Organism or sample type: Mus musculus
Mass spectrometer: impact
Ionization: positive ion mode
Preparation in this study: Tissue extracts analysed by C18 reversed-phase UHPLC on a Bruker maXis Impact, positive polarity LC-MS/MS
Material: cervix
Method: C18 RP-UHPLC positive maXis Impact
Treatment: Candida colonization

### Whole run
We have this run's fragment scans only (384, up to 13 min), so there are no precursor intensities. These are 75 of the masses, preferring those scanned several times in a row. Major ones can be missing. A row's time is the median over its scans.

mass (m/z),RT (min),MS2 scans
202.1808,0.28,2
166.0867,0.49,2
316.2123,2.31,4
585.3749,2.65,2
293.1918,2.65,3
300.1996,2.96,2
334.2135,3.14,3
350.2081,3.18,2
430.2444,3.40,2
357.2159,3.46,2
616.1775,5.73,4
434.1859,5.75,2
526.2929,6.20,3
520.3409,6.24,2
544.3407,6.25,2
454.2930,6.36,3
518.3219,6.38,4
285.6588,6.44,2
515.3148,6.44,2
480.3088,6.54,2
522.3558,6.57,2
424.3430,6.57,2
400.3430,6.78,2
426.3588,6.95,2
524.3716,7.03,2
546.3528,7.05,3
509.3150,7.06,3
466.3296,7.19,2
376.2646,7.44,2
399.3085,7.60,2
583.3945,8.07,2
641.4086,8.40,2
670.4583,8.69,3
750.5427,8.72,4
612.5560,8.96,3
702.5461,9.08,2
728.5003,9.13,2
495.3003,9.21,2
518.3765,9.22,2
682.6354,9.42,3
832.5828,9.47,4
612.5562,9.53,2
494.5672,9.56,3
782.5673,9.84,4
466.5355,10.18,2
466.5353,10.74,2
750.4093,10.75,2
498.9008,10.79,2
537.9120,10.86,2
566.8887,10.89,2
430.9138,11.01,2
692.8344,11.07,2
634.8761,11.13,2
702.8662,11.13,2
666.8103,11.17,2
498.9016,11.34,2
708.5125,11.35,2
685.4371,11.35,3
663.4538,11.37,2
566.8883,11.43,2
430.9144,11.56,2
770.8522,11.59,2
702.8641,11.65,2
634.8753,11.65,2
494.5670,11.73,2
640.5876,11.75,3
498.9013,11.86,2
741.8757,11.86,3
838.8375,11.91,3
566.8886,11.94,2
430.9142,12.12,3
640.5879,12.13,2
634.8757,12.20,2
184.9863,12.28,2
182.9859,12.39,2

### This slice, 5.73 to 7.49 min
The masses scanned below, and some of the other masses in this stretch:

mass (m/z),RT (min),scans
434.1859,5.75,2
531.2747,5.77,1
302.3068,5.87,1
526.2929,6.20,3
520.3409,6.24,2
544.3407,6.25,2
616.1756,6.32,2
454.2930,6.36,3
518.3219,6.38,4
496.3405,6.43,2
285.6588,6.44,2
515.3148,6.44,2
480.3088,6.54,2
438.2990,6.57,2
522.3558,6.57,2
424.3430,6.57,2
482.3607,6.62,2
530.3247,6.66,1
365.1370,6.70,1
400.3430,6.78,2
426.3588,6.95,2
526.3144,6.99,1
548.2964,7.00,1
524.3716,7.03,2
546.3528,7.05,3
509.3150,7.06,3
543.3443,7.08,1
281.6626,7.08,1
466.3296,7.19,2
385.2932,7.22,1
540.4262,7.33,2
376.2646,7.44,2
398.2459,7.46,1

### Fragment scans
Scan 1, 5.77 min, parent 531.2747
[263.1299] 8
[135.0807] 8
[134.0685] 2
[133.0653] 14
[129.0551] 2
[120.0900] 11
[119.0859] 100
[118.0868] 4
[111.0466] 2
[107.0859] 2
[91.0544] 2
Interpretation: Fragments with one fitting formula: 119.0859 C9H11+. Tentative formulas, best first: C25H43N2O8S+ 0.10. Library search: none.

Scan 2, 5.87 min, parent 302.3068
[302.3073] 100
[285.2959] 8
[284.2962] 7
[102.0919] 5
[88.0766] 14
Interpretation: Composition C18H40NO2+; not identified further.
Assigned peaks: 88.0766 C4H10NO+; 102.0919 C5H12NO+; 284.2962 C18H38NO+ (loss of H2O); 302.3073 C18H40NO2+ (precursor)

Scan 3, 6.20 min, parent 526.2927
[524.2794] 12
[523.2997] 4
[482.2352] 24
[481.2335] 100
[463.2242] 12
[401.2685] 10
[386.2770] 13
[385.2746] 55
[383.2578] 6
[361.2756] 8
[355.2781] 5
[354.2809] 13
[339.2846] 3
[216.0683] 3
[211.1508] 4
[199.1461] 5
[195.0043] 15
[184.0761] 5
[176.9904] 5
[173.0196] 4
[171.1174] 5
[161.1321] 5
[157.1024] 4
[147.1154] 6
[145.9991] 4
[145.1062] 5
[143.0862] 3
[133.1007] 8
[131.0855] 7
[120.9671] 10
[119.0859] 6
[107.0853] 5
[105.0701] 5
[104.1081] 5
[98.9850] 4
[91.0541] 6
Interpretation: Best ion formula, uncertain: C27H45NO7P+.

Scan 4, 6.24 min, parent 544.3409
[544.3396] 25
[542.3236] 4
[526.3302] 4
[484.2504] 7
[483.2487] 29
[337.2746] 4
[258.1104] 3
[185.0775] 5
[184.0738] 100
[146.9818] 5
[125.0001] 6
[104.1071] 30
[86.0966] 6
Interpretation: Probably LPC 20:4, C28H50NO7P, as [M+H]+.
Assigned peaks: 86.0966 C5H12N+; 104.1071 C5H14NO+; 125.0001 C2H6O4P+; 184.0738 C5H15NO4P+; 526.3302 C28H49NO6P+ (loss of H2O); 544.3396 C28H51NO7P+ (precursor)

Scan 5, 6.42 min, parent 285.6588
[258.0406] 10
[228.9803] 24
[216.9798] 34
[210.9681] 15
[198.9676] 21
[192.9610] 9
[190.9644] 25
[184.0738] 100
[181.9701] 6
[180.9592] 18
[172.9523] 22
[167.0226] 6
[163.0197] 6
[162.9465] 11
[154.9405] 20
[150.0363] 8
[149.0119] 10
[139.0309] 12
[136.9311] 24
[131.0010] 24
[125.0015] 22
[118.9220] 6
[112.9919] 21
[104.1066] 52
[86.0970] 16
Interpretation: Likely inorganic or metal-containing ion. This scan alone may not settle the call.

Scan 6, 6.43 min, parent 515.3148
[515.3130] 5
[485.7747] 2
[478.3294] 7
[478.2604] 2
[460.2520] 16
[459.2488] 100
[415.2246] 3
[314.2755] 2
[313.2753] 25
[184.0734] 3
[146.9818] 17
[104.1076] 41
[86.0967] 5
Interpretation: Fragments with one fitting formula: 104.1076 C5H14NO+, 86.0967 C5H12N+. Formula: undetermined. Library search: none.

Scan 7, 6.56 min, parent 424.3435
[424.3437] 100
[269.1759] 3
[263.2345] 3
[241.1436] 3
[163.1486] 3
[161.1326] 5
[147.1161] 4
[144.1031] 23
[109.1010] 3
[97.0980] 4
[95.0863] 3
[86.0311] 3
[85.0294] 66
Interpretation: Composition C25H46NO4+; not identified further. Likely class: Fatty Acyls.
Assigned peaks: 85.0294 C4H5O2+; 95.0863 C7H11+; 109.1010 C8H13+; 144.1031 C7H14NO2+; 161.1326 C12H17+; 163.1486 C12H19+; 241.1436 C13H21O4+ (loss of C12H25N); 269.1759 C15H25O4+ (loss of C10H21N); 424.3437 C25H46NO4+ (precursor)

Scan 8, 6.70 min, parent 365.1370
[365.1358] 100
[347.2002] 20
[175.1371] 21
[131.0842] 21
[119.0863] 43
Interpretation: Best ion formula, uncertain: C20H22NaO5+.
Assigned peaks: 119.0863 C9H11+; 365.1358 C20H22NaO5+ (precursor)
Ranked candidates for C20H22O5 [M+Na]+: COc1cc(C=CC(=O)OCCc2ccccc2C)cc(OC)c1O: 0.11; not listed: 0.89

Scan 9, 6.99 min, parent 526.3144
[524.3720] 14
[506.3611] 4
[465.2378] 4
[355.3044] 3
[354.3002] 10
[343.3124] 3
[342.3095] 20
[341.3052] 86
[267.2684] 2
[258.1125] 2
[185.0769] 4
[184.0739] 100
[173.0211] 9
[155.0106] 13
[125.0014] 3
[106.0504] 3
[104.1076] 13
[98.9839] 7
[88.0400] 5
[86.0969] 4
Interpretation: Tentatively the lipid LPS 18:0 (C24H48NO9P, [M+H]+).
Assigned peaks: 88.0400 C3H6NO2+; 98.9839 H4O4P+; 104.1076 C5H14NO+; 155.0106 C3H8O5P+; 173.0211 C3H10O6P+; 184.0739 C5H15NO4P+; 341.3052 C21H41O3+ (loss of C3H8NO6P); 354.3002 C21H40NO3+ (loss of C3H9O6P)

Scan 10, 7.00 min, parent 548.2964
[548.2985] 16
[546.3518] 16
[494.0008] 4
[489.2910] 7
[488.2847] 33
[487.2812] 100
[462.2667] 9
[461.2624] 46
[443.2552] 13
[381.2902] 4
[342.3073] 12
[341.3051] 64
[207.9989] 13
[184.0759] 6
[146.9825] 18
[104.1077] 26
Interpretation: Comes out with scan 9, and together they fit one molecule, C24H48NO9P, as [M+H]+ there and [M+Na]+ here. Tentatively the lipid LPS 18:0 (C24H48NO9P, [M+Na]+).
Assigned peaks: 104.1077 C5H14NO+; 146.9825 C2H5NaO4P+; 184.0759 C12H10NO+; 207.9989 C3H8NNaO6P+; 341.3051 C21H41O3+; 487.2812 C23H45NaO7P+ (loss of CH3NO2); 548.2985 C24H48NNaO9P+ (precursor)

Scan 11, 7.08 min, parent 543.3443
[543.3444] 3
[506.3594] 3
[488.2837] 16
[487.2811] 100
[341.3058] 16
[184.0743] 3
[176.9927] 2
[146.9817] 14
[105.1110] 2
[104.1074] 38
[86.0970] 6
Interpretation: Probably LPS 18:0, C24H48NO9P, as [M+NH4]+. Another ion of the same compound would help confirm this.
Assigned peaks: 86.0970 C5H12N+; 104.1074 C5H14NO+; 341.3058 C21H41O3+; 487.2811 C20H44N2O9P+ (loss of C4H8); 543.3444 C24H52N2O9P+ (precursor)

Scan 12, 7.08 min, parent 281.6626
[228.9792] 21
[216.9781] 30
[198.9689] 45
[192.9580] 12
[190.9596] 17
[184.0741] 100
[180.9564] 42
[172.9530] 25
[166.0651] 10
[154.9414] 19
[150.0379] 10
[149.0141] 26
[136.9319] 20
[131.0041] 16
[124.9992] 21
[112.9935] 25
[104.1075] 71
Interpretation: Likely inorganic or metal-containing ion. This scan alone may not settle the call.

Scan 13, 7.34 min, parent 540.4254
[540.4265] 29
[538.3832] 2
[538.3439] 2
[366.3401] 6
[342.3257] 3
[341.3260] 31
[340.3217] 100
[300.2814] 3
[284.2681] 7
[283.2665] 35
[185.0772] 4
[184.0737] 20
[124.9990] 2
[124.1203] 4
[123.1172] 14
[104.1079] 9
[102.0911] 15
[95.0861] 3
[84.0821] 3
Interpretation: Ion C31H58NO6+, likely [M+H]+ of C31H57NO6; structure open. Likely class: Fatty Acyls. This scan alone may not settle the call.
Assigned peaks: 102.0911 C5H12NO+; 104.1079 C5H14NO+; 123.1172 C9H15+; 340.3217 C21H42NO2+; 366.3401 C23H44NO2+ (loss of C8H14O4); 540.4265 C31H58NO6+ (precursor)
Ranked candidates for C31H57NO6 [M+H]+: CCCCCCCCCCCCCCCC(=O)OCCN1C(C)(C)CC(OC(=O)CCC(=O)O)CC1(C)C (in silico): 0.18; not listed: 0.82

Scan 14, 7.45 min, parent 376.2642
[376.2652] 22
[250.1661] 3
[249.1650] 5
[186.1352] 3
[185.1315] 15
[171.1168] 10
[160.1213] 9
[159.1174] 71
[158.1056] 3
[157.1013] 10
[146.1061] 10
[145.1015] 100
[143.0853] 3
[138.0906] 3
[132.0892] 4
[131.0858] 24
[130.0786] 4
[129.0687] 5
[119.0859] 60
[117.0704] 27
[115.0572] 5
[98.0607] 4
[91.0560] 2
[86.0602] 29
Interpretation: Ion C26H34NO+, likely [M+H]+ of C26H33NO; structure open.
Assigned peaks: 86.0602 C4H8NO+; 117.0704 C9H9+; 119.0859 C9H11+; 131.0858 C10H11+; 145.1015 C11H13+; 157.1013 C12H13+; 159.1174 C12H15+; 171.1168 C13H15+; 249.1650 C19H21+ (loss of C7H13NO); 376.2652 C26H34NO+ (precursor)

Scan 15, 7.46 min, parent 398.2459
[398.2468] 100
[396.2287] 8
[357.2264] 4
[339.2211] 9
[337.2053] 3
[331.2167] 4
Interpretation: Comes out with scan 14, and the two masses fit one molecule, C26H33NO, as [M+H]+ there and [M+Na]+ here. That would make the ion C26H33NNaO+.

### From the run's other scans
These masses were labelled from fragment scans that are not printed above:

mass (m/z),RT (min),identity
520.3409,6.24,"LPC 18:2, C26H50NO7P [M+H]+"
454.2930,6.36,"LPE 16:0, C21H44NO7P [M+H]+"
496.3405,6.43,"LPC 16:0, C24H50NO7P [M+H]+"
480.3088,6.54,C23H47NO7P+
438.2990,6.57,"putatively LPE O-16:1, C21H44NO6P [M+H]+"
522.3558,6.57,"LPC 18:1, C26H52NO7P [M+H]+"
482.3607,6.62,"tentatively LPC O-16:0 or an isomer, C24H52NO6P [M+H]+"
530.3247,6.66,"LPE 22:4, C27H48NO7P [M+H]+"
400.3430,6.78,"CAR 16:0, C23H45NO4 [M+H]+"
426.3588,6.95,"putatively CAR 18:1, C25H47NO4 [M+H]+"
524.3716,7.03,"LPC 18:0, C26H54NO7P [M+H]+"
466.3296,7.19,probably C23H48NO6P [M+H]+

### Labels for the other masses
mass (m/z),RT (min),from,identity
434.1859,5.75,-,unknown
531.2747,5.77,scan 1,unknown
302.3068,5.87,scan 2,C18H40NO2+
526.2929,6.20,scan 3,tentatively C27H45NO7P+
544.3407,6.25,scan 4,"likely LPC 20:4, C28H50NO7P [M+H]+"
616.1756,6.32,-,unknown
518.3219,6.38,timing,probably [M+Na]+ of the molecule that gives 496.3405 (LPC 16:0)
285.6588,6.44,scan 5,probably an inorganic or metal-containing ion
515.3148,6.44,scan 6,unknown
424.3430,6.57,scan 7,C25H46NO4+
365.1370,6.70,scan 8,tentatively C20H22NaO5+
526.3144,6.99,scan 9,"tentatively LPS 18:0, C24H48NO9P [M+H]+"
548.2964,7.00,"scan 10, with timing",probably [M+Na]+ of the molecule that gives 543.3443 (likely LPS 18:0)
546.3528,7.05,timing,probably [M+Na]+ of the molecule that gives 524.3716 (LPC 18:0)
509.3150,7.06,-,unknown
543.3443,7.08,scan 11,"likely LPS 18:0, C24H48NO9P [M+NH4]+"
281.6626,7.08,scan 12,probably an inorganic or metal-containing ion
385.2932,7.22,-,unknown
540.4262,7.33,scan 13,probably C31H57NO6 [M+H]+
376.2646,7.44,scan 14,probably C26H33NO [M+H]+
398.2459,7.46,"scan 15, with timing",probably [M+Na]+ of the molecule that gives 376.2646 (C26H33NO)

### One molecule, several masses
- At 6.43 min, 2 masses probably come from one molecule, LPC 16:0 (C24H50NO7P): 496.3405 [M+H]+ and 518.3219 [M+Na]+.
- At 7.03 min, 2 masses probably come from one molecule, LPC 18:0 (C26H54NO7P): 524.3716 [M+H]+ and 546.3528 [M+Na]+.
- At 7.08 min, 2 masses probably come from one molecule, likely LPS 18:0 (C24H48NO9P): 543.3443 [M+NH4]+ and 548.2964 [M+Na]+.
- At 7.44 min, 2 masses probably come from one molecule, C26H33NO: 376.2646 [M+H]+ and 398.2459 [M+Na]+.